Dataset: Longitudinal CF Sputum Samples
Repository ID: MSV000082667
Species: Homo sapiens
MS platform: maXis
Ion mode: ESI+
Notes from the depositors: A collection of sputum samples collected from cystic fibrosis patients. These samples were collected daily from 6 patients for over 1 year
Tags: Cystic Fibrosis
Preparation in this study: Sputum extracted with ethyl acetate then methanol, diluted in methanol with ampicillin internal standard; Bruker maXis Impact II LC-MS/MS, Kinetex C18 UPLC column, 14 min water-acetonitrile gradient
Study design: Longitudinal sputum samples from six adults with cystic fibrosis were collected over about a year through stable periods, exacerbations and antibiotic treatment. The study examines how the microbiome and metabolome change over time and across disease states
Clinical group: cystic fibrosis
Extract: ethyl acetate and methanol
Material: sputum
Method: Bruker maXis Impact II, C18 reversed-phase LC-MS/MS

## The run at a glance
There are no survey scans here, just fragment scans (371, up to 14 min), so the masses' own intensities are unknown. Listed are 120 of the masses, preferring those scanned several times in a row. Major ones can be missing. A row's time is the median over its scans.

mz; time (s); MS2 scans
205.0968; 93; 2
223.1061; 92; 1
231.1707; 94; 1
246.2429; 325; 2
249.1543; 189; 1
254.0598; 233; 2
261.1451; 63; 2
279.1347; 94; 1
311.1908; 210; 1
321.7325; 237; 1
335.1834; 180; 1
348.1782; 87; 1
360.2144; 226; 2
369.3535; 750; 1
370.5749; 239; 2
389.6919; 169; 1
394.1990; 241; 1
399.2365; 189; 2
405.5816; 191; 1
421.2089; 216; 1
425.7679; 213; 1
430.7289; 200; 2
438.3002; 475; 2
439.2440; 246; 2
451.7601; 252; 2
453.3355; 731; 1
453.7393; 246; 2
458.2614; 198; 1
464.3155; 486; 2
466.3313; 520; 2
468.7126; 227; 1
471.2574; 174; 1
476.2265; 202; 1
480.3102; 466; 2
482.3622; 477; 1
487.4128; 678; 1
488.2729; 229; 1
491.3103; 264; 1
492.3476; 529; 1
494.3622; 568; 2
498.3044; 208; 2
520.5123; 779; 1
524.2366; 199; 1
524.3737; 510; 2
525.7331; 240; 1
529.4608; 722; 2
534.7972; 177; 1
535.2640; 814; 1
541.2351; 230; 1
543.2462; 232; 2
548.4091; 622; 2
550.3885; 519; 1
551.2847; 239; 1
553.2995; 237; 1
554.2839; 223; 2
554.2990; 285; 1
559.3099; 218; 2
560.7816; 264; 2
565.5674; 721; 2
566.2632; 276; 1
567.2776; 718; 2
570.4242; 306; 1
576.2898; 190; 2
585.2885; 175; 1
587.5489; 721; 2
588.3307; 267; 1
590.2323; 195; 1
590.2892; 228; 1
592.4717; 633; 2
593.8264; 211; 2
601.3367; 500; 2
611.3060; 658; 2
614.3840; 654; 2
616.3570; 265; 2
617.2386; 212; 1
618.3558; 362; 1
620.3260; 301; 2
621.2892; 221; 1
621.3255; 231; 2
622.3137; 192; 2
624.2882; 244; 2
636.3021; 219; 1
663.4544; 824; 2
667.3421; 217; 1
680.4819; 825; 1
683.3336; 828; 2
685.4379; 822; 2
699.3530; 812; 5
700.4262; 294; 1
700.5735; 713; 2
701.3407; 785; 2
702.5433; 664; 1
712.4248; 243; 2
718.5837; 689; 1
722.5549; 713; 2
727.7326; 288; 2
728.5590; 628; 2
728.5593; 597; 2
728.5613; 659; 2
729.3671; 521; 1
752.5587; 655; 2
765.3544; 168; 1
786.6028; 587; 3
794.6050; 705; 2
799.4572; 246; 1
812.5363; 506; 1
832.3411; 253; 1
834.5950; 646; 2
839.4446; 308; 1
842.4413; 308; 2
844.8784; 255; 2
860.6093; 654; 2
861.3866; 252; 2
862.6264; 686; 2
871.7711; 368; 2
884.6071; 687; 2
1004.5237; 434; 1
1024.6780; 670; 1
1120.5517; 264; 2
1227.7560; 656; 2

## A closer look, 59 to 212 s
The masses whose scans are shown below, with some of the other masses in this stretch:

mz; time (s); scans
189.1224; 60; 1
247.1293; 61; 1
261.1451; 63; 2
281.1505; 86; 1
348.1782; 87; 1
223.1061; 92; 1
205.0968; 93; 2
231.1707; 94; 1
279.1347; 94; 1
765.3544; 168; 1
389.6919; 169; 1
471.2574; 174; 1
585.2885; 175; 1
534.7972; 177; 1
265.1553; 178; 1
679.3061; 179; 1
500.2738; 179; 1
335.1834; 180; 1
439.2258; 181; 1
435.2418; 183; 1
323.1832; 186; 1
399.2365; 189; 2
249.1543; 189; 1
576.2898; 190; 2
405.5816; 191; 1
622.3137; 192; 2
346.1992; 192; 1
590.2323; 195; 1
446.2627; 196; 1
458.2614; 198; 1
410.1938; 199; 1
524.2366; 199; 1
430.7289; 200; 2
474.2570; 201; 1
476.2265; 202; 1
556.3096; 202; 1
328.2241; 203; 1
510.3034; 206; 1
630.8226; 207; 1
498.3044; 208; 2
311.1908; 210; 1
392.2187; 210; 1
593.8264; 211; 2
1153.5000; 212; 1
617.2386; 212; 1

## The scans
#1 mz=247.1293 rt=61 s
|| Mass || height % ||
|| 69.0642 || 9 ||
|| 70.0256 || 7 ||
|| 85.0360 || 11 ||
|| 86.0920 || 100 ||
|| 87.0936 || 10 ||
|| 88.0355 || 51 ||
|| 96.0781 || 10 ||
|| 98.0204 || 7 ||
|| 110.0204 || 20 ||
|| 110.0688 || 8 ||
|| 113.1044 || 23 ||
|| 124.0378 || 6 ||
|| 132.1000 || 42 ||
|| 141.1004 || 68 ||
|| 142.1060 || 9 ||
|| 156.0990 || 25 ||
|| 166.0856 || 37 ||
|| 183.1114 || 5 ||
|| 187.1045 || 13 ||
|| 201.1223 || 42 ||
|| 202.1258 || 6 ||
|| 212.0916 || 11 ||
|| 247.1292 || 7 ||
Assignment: The ion is C10H19N2O5+. This scan alone may not settle the call.

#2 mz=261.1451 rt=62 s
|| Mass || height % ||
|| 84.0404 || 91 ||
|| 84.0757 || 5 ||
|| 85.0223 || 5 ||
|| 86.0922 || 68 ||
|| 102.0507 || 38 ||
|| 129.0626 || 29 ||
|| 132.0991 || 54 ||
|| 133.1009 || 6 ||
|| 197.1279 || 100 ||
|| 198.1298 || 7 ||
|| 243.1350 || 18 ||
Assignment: The ion is C11H21N2O5+. This scan alone may not settle the call.

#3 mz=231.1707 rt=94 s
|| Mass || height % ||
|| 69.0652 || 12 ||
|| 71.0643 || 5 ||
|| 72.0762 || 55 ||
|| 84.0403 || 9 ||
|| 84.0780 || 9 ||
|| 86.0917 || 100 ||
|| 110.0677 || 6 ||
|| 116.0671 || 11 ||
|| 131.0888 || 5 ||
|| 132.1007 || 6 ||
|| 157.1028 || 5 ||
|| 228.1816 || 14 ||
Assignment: C11H23N2O3+; most likely C11H22N2O3 as [M+H]+. No structure assigned. Much of the strong signal is not assigned to this ion.

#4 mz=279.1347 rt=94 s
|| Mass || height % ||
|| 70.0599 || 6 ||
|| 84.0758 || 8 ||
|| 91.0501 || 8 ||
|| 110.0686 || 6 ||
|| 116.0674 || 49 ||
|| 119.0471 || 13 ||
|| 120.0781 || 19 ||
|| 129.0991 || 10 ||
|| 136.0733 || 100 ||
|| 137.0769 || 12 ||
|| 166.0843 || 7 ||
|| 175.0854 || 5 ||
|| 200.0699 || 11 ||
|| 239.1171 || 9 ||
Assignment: [M+H]+ of C14H18N2O4; a weak lead is tyrosyl-proline, NC(Cc1ccc(O)cc1)C(=O)N1CCCC1C(=O)O or something close to it. Class: Carboxylic acids and derivatives. This scan alone may not settle the call.
Peaks:
- 91.0501 C2H7N2O2+ loss of C12H12O2
- 175.0854 C10H11N2O+ loss of C4H8O3
- 200.0699 C12H10NO2+
Candidates for C14H18N2O4 [M+H]+, with the chance of each:
- tyrosyl-proline, NC(Cc1ccc(O)cc1)C(=O)N1CCCC1C(=O)O (0.27)
- something else (0.73)

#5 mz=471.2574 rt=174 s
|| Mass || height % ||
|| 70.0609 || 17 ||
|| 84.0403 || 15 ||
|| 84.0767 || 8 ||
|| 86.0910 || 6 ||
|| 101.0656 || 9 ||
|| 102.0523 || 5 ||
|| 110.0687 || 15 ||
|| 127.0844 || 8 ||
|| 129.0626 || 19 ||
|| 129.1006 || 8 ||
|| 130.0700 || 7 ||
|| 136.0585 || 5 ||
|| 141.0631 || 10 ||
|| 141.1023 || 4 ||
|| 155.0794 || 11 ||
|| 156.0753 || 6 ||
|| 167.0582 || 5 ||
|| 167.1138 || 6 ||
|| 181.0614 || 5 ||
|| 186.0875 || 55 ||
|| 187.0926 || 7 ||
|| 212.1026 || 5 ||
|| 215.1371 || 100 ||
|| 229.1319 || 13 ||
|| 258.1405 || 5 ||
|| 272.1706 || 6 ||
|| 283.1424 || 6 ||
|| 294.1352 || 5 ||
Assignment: C20H35N6O7+; most likely C20H34N6O7 as [M+H]+. No structure assigned.
Peaks:
- 141.1023 C7H13N2O+
- 167.1138 C4H15N4O3+
- 181.0614 C8H9N2O3+
- 186.0875 C7H12N3O3+
- 212.1026 C9H14N3O3+
- 258.1405 C6H20N5O6+
- 272.1706 C11H22N5O3+ loss of C9H13NO4
- 283.1424 C17H19N2O2+
- 294.1352 C15H20NO5+ loss of C5H15N5O2

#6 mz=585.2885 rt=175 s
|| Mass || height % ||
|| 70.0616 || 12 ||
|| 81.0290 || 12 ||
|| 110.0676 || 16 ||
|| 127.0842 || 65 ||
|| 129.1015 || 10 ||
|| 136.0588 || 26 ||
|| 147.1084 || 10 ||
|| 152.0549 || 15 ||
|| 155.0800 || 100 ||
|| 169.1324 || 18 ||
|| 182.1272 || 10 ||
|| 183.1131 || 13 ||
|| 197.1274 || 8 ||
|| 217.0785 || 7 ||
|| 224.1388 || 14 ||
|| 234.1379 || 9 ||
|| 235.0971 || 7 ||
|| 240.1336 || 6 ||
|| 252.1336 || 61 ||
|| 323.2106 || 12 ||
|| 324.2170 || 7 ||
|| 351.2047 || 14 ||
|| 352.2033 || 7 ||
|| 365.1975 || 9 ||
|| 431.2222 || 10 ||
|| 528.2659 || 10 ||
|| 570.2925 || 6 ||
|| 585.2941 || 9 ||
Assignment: C25H41N6O10+; most likely C25H40N6O10 as [M+H]+. No structure assigned.
Peaks:
- 129.1015 C6H13N2O+
- 152.0549 C4H10NO5+
- 169.1324 C9H17N2O+
- 183.1131 C9H15N2O2+
- 197.1274 C10H17N2O2+
- 224.1388 C11H18N3O2+
- 240.1336 C11H18N3O3+
- 252.1336 C12H18N3O3+
- 323.2106 C21H27N2O+
- 365.1975 C20H29O6+
- 431.2222 C17H31N6O7+ loss of C8H10O3
- 528.2659 C23H38N5O9+ loss of C2H3NO
- 585.2941 precursor
Candidates for C25H40N6O10 [M+H]+, with the chance of each:
- CC(C)C(NC(=O)C1CCCN1C(=O)C1CCCN1C(=O)CN)C(=O)NC(CO)C(=O)NC(CCC(=O)O)C(=O)O (in silico) (0.18)
- something else (0.82)

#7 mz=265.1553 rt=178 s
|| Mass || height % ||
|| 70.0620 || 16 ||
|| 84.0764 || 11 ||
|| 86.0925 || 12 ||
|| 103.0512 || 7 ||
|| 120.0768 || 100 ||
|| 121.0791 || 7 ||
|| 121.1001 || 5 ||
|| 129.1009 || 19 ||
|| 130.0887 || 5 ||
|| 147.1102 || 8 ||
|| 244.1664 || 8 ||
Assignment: C14H21N2O3+; most likely C14H20N2O3 as [M+H]+. No structure assigned. This scan alone may not settle the call.
Peaks:
- 103.0512 C3H7N2O2+ loss of C11H14O
- 121.1001 C9H13+ loss of C5H8N2O3
- 129.1009 C6H13N2O+ loss of C8H8O2
Candidates for C14H20N2O3 [M+H]+, with the chance of each:
- Phenylalanylvaline, CC(C)C(NC(=O)C(N)Cc1ccccc1)C(=O)O (0.13)
- Valylphenylalanine, CC(C)C(N)C(=O)NC(Cc1ccccc1)C(=O)O (0.04)
- something else (0.83)

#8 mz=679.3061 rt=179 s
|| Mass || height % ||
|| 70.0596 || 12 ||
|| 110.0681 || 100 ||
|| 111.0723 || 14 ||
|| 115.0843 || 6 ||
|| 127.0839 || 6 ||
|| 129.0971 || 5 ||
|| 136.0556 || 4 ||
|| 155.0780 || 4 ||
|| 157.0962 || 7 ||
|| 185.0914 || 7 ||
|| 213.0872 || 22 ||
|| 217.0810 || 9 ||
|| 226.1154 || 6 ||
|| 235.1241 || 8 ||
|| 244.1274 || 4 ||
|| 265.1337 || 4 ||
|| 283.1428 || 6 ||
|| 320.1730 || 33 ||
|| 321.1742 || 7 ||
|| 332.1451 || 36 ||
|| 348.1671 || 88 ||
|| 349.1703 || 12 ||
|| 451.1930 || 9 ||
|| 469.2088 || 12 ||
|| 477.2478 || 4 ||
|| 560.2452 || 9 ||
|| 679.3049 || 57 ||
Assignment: Ion formula probably C29H43N8O11+.
Peaks:
- 157.0962 C7H13N2O2+
- 185.0914 C8H13N2O3+
- 217.0810 C8H13N2O5+
- 226.1154 C5H16N5O5+
- 265.1337 C17H17N2O+
- 560.2452 C25H34N7O8+ loss of C4H9NO3
- 679.3049 precursor
Candidates for C29H42N8O11 [M+H]+, with the chance of each:
- CC(C)C(NC(=O)C1CCC(=O)N1)C(=O)NC(Cc1cnc[nH]1)C(=O)N1CCCC1C(=O)NC(CC(=O)O)C(=O)NC(C(=O)O)C(C)O (in silico) (0.11)
- something else (0.89)

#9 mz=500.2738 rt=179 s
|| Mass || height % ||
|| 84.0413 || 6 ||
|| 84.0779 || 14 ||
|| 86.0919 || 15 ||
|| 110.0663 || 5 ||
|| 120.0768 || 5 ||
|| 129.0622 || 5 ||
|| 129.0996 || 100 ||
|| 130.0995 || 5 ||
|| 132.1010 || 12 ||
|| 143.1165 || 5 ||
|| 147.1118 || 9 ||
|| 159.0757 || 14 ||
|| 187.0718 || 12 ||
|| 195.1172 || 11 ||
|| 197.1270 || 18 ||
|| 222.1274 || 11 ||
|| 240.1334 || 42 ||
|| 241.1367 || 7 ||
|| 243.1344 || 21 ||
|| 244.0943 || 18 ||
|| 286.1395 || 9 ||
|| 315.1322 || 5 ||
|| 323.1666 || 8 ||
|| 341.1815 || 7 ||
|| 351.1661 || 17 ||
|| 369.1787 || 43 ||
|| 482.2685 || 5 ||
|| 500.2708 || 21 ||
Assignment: Ion formula probably C22H38N5O8+. This scan alone may not settle the call.
Peaks:
- 120.0768 C3H10N3O2+
- 132.1010 C6H14NO2+
- 147.1118 C6H15N2O2+
- 159.0757 C6H11N2O3+
- 187.0718 C7H11N2O4+
- 195.1172 C15H15+
- 222.1274 C16H16N+
- 240.1334 C11H18N3O3+
- 243.1344 C11H19N2O4+
- 286.1395 C12H20N3O5+
- 315.1322 C12H19N4O6+ loss of C10H19NO2
- 341.1815 C15H25N4O5+ loss of C7H13NO3
- 351.1661 C16H23N4O5+ loss of C6H15NO3
- 500.2708 precursor

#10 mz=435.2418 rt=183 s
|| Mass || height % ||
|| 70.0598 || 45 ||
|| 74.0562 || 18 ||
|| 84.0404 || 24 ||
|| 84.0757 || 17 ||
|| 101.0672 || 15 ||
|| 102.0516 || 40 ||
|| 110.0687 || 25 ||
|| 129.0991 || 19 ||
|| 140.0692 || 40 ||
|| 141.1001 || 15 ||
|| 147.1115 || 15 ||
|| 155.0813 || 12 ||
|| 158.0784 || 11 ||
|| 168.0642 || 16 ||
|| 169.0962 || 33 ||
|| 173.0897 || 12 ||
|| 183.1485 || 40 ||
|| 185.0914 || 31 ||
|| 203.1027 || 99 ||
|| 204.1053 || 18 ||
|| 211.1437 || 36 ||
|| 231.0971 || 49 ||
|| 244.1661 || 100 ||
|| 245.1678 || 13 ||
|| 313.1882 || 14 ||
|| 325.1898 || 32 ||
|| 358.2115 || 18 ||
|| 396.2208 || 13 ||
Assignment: Probably not a sample metabolite as such: magnesium adduct ion, MgC15H38N3O8Na+.

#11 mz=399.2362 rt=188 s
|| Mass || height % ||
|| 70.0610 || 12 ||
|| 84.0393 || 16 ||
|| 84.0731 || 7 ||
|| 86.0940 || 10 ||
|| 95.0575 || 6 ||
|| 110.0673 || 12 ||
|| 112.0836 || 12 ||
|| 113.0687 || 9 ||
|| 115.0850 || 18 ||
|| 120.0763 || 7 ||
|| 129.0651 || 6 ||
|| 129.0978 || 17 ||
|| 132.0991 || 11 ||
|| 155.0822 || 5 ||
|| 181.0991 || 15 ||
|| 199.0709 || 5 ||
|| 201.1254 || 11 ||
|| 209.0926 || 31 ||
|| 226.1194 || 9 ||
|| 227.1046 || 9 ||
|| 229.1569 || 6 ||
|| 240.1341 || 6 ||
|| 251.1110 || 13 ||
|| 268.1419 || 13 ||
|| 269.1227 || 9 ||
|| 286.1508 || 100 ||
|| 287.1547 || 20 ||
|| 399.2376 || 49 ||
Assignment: C17H31N6O5+; most likely C17H30N6O5 as [M+H]+. No structure assigned.
Peaks:
- 120.0763 C3H10N3O2+
- 129.0651 C5H9N2O2+
- 155.0822 C7H11N2O2+
- 209.0926 C10H13N2O3+ loss of C7H18N4O2
- 226.1194 C10H16N3O3+ loss of C7H15N3O2
- 240.1341 C11H18N3O3+ loss of C6H13N3O2
- 251.1110 C6H15N6O5+ loss of C11H16
- 269.1227 C11H17N4O4+ loss of C6H14N2O
- 286.1508 C11H20N5O4+ loss of C6H11NO
- 399.2376 precursor

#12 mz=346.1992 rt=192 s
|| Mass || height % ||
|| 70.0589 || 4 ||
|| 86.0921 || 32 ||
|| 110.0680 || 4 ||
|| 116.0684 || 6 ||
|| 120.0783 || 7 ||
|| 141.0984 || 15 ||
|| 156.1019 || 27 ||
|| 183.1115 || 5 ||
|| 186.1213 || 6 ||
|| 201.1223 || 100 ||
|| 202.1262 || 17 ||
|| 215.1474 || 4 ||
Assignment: C15H28N3O6+; most likely C15H27N3O6 as [M+H]+. No structure assigned.
Peaks:
- 156.1019 C8H14NO2+ loss of C7H14N2O4
- 183.1115 C9H15N2O2+ loss of C6H13NO4
- 201.1223 C9H17N2O3+ loss of C6H11NO3
Candidates for C15H27N3O6 [M+H]+, with the chance of each:
- Asp-Ile-Val, CCC(C)C(NC(=O)C(N)CC(=O)O)C(=O)NC(C(=O)O)C(C)C (0.15)
- Asp-Leu-Val, CC(C)CC(NC(=O)C(N)CC(=O)O)C(=O)NC(C(=O)O)C(C)C (0.12)
- something else (0.73)

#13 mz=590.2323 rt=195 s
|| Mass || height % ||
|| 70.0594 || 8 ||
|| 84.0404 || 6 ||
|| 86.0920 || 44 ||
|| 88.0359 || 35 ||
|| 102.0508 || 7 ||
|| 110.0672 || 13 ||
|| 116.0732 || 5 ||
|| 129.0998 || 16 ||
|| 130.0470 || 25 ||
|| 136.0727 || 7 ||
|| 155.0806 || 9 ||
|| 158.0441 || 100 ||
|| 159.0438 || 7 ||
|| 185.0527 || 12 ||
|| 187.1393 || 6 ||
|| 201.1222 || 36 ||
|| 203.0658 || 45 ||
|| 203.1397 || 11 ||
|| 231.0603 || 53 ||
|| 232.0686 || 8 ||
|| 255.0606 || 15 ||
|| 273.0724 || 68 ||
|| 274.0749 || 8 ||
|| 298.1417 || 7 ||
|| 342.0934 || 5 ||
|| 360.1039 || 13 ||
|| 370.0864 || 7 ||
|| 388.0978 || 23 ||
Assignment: C23H36N5O13+; most likely C23H35N5O13 as [M+H]+. No structure assigned. This scan alone may not settle the call.
Peaks:
- 155.0806 C7H11N2O2+
- 158.0441 C6H8NO4+
- 159.0438 C10H7O2+
- 201.1222 C9H17N2O3+
- 203.0658 C7H11N2O5+
- 203.1397 C9H19N2O3+
- 231.0603 C8H11N2O6+
- 232.0686 C6H10N5O5+
- 255.0606 C10H11N2O6+
- 273.0724 C10H13N2O7+
- 342.0934 C13H16N3O8+
- 360.1039 C13H18N3O9+
- 388.0978 C14H18N3O10+
Candidates for C23H35N5O13 [M+H]+, with the chance of each:
- CCC(C)C(NC(=O)C(CC(=O)O)NC(=O)C(CC(=O)O)NC(=O)C(CC(=O)O)NC(C)=O)C(=O)NC(C)C(=O)O (in silico) (0.17)
- something else (0.83)

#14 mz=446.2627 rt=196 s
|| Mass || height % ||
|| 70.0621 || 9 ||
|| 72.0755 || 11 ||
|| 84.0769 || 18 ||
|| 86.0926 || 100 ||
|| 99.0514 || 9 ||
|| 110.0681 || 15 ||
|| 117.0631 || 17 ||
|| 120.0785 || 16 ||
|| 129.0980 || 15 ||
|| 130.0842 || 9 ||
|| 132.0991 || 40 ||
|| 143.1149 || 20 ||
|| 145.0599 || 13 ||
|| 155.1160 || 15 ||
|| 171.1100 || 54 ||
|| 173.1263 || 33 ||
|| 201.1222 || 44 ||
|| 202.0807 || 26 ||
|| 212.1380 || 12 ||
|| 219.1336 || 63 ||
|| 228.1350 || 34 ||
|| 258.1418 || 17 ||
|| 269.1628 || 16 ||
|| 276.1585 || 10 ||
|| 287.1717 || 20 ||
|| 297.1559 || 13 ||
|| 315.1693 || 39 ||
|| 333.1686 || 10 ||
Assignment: Ion formula probably C19H36N5O7+.
Peaks:
- 145.0599 C5H9N2O3+
- 201.1222 C9H17N2O3+
- 202.0807 C7H12N3O4+
- 212.1380 C10H18N3O2+
- 219.1336 C9H19N2O4+
- 228.1350 C10H18N3O3+
- 258.1418 C6H20N5O6+ loss of C13H16O
- 276.1585 C16H22NO3+
- 287.1717 C12H23N4O4+ loss of C7H13NO3
- 297.1559 C13H21N4O4+ loss of C6H15NO3
- 315.1693 C18H23N2O3+

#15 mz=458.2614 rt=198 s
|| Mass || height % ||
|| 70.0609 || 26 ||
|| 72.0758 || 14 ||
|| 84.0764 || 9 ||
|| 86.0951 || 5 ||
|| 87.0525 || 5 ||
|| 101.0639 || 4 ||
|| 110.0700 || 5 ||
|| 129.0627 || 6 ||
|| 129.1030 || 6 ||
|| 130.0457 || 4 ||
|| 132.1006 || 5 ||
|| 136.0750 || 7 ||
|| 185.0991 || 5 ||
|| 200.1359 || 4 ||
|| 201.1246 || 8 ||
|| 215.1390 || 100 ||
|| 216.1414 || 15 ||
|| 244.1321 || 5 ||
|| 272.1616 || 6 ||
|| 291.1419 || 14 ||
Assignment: Low-mass fragments fit 129.1030 C6H13N2O+, 86.0951 C5H12N+.

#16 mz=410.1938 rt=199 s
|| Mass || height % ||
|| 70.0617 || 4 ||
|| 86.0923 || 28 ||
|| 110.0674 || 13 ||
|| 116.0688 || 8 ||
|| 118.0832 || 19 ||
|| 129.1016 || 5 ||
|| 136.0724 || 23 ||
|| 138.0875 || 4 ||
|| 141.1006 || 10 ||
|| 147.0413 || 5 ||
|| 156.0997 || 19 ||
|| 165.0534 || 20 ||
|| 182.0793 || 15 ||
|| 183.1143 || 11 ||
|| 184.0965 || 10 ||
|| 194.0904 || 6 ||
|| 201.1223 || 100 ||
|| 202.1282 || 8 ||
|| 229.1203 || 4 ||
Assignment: [M+H]+ of C19H27N3O7; a weak lead is Asp-Ile-Tyr, CCC(C)C(NC(=O)C(N)CC(=O)O)C(=O)NC(Cc1ccc(O)cc1)C(=O)O or something close to it. Class: Polypeptides.
Peaks:
- 129.1016 C6H13N2O+
- 136.0724 C3H10N3O3+
- 138.0875 C3H12N3O3+
- 165.0534 C9H9O3+
- 184.0965 C9H14NO3+
- 201.1223 C9H17N2O3+
Candidates for C19H27N3O7 [M+H]+, with the chance of each:
- Asp-Ile-Tyr, CCC(C)C(NC(=O)C(N)CC(=O)O)C(=O)NC(Cc1ccc(O)cc1)C(=O)O (0.32)
- Asp-Leu-Tyr, CC(C)CC(NC(=O)C(N)CC(=O)O)C(=O)NC(Cc1ccc(O)cc1)C(=O)O (0.08)
- something else (0.60)

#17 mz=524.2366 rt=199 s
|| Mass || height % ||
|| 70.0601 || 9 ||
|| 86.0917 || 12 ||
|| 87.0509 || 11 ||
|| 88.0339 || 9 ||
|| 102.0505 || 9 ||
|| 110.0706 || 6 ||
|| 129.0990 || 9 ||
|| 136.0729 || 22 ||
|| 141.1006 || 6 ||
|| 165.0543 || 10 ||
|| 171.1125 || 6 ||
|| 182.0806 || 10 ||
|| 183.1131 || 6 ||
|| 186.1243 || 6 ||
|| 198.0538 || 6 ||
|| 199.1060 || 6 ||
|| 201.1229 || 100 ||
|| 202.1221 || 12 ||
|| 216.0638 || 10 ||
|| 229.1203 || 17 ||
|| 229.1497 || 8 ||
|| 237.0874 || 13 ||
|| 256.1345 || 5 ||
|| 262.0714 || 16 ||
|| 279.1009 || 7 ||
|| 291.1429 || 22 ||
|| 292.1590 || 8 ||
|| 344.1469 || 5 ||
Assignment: C23H34N5O9+; most likely C23H33N5O9 as [M+H]+. No structure assigned. This scan alone may not settle the call.
Peaks:
- 110.0706 C5H8N3+
- 165.0543 C9H9O3+
- 171.1125 C8H15N2O2+
- 182.0806 C9H12NO3+
- 183.1131 C9H15N2O2+
- 186.1243 C8H16N3O2+
- 198.0538 C12H8NO2+
- 201.1229 C9H17N2O3+
- 202.1221 C13H16NO+
- 237.0874 C11H13N2O4+
- 256.1345 C16H18NO2+
- 279.1009 C18H15O3+
- 292.1590 C10H22N5O5+
Candidates for C23H33N5O9 [M+H]+, with the chance of each:
- CC(C)CC(N)C(=O)NC(CC(=O)O)C(=O)NC(CC(N)=O)C(=O)NC(Cc1ccc(O)cc1)C(=O)O (0.10)
- CCC(C)C(NC(=O)C(N)CC(=O)O)C(=O)NC(CC(N)=O)C(=O)NC(Cc1ccc(O)cc1)C(=O)O (in silico) (0.03)
- something else (0.87)

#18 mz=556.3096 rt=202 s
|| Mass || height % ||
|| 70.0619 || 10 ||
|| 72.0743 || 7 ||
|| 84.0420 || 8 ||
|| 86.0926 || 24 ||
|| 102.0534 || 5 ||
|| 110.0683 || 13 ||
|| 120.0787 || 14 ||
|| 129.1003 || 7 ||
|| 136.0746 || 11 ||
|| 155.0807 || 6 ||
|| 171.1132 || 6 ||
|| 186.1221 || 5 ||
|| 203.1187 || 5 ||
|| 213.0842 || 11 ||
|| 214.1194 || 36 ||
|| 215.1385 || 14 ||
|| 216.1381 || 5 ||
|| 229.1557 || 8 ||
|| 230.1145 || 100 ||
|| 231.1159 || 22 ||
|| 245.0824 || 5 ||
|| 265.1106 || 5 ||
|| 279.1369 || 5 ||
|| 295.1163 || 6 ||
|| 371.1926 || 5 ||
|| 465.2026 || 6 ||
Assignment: Ion formula probably C24H42N7O8+. This spectrum alone may not be enough to confirm it.
Peaks:
- 136.0746 C8H10NO+
- 155.0807 C7H11N2O2+
- 171.1132 C8H15N2O2+
- 203.1187 C12H15N2O+
- 214.1194 C9H16N3O3+
- 215.1385 C10H19N2O3+
- 216.1381 C14H18NO+
- 229.1557 C11H21N2O3+
- 371.1926 C16H27N4O6+ loss of C8H15N3O2

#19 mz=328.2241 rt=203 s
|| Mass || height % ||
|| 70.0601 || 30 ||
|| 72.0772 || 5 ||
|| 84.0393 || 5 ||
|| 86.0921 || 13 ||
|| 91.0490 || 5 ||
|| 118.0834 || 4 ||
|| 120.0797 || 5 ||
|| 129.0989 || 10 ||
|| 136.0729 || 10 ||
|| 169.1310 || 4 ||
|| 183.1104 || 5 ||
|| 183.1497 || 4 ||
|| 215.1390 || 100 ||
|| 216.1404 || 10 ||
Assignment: [M+H]+ of C16H29N3O4; a weak lead is Ile-Pro-Val, CCC(C)C(N)C(=O)N1CCCC1C(=O)NC(C(=O)O)C(C)C or something close to it.
Peaks:
- 91.0490 C2H7N2O2+
- 120.0797 C8H10N+
- 183.1497 C10H19N2O+ loss of C6H11NO3
- 215.1390 C10H19N2O3+ loss of C6H11NO
Candidates for C16H29N3O4 [M+H]+, with the chance of each:
- Ile-Pro-Val, CCC(C)C(N)C(=O)N1CCCC1C(=O)NC(C(=O)O)C(C)C (0.27)
- Leu-Pro-Val, CC(C)CC(N)C(=O)N1CCCC1C(=O)NC(C(=O)O)C(C)C (0.13)
- something else (0.60)

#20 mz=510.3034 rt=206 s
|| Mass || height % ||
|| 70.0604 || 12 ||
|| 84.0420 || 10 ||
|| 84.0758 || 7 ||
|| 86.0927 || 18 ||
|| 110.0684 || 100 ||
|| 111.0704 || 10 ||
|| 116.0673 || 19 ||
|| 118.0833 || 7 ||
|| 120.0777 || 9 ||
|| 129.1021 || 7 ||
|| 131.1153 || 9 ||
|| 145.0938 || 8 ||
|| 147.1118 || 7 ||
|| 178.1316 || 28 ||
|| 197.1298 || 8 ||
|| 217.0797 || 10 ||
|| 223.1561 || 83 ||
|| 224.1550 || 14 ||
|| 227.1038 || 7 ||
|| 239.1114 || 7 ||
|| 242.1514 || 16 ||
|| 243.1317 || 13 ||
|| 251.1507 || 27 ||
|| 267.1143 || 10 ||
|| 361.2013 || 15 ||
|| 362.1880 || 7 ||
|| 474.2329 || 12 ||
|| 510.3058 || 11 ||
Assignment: C23H40N7O6+; most likely C23H39N7O6 as [M+H]+. No structure assigned. This scan alone may not settle the call.
Peaks:
- 129.1021 C6H13N2O+
- 147.1118 C6H15N2O2+
- 197.1298 C10H17N2O2+
- 223.1561 C11H19N4O+
- 510.3058 precursor

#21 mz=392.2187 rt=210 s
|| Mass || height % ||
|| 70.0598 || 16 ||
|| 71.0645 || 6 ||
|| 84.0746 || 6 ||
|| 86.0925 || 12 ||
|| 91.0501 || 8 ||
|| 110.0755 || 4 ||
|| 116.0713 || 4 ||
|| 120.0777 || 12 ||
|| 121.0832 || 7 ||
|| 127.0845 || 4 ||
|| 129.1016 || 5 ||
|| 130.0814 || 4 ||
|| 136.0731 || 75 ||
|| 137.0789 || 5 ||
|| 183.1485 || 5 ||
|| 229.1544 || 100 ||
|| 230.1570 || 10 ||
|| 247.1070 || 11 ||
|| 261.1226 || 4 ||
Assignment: [M+H]+ of C20H29N3O5; a weak lead is Tyr-Pro-Ile, CCC(C)C(NC(=O)C1CCCN1C(=O)C(N)Cc1ccc(O)cc1)C(=O)O or something close to it.
Peaks:
- 91.0501 C2H7N2O2+
- 116.0713 C5H10NO2+
- 129.1016 C6H13N2O+
- 183.1485 C10H19N2O+
- 229.1544 C11H21N2O3+ loss of C9H9NO2
- 247.1070 C13H15N2O3+ loss of C7H15NO2
- 261.1226 C14H17N2O3+ loss of C6H13NO2
Candidates for C20H29N3O5 [M+H]+, with the chance of each:
- Tyr-Pro-Ile, CCC(C)C(NC(=O)C1CCCN1C(=O)C(N)Cc1ccc(O)cc1)C(=O)O (0.10)
- Tyr-Pro-Leu, CC(C)CC(NC(=O)C1CCCN1C(=O)C(N)Cc1ccc(O)cc1)C(=O)O (0.09)
- something else (0.81)

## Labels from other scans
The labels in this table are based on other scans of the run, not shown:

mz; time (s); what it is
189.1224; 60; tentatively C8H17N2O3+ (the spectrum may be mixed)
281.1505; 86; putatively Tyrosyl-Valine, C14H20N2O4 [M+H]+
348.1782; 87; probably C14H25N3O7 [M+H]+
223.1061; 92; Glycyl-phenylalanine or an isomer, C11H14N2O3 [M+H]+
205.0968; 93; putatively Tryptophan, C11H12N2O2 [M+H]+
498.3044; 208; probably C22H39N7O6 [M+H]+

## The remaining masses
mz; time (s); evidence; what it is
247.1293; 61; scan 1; probably C10H19N2O5+
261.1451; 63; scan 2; probably C11H21N2O5+
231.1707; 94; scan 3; probably C11H22N2O3 [M+H]+ (the spectrum may be mixed)
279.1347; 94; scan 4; tentatively tyrosyl-proline or an isomer, C14H18N2O4 [M+H]+
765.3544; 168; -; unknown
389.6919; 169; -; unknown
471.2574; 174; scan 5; probably C20H34N6O7 [M+H]+
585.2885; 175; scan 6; probably C25H40N6O10 [M+H]+
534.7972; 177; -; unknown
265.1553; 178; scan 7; probably C14H20N2O3 [M+H]+
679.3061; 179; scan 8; tentatively C29H43N8O11+
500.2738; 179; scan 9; tentatively C22H38N5O8+
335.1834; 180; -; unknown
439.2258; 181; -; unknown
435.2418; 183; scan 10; probably a magnesium adduct ion
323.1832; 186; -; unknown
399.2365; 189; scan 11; probably C17H30N6O5 [M+H]+
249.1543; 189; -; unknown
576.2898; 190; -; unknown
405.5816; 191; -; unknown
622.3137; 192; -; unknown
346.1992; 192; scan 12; probably C15H27N3O6 [M+H]+
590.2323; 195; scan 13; probably C23H35N5O13 [M+H]+
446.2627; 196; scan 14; tentatively C19H36N5O7+
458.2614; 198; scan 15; unknown
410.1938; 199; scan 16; tentatively Asp-Ile-Tyr or an isomer, C19H27N3O7 [M+H]+
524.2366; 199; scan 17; probably C23H33N5O9 [M+H]+
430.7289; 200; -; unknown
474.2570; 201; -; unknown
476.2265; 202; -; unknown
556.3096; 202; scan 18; tentatively C24H42N7O8+
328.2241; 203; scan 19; tentatively Ile-Pro-Val or an isomer, C16H29N3O4 [M+H]+
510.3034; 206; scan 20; probably C23H39N7O6 [M+H]+
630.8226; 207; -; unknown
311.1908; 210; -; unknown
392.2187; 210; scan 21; tentatively Tyr-Pro-Ile or an isomer, C20H29N3O5 [M+H]+
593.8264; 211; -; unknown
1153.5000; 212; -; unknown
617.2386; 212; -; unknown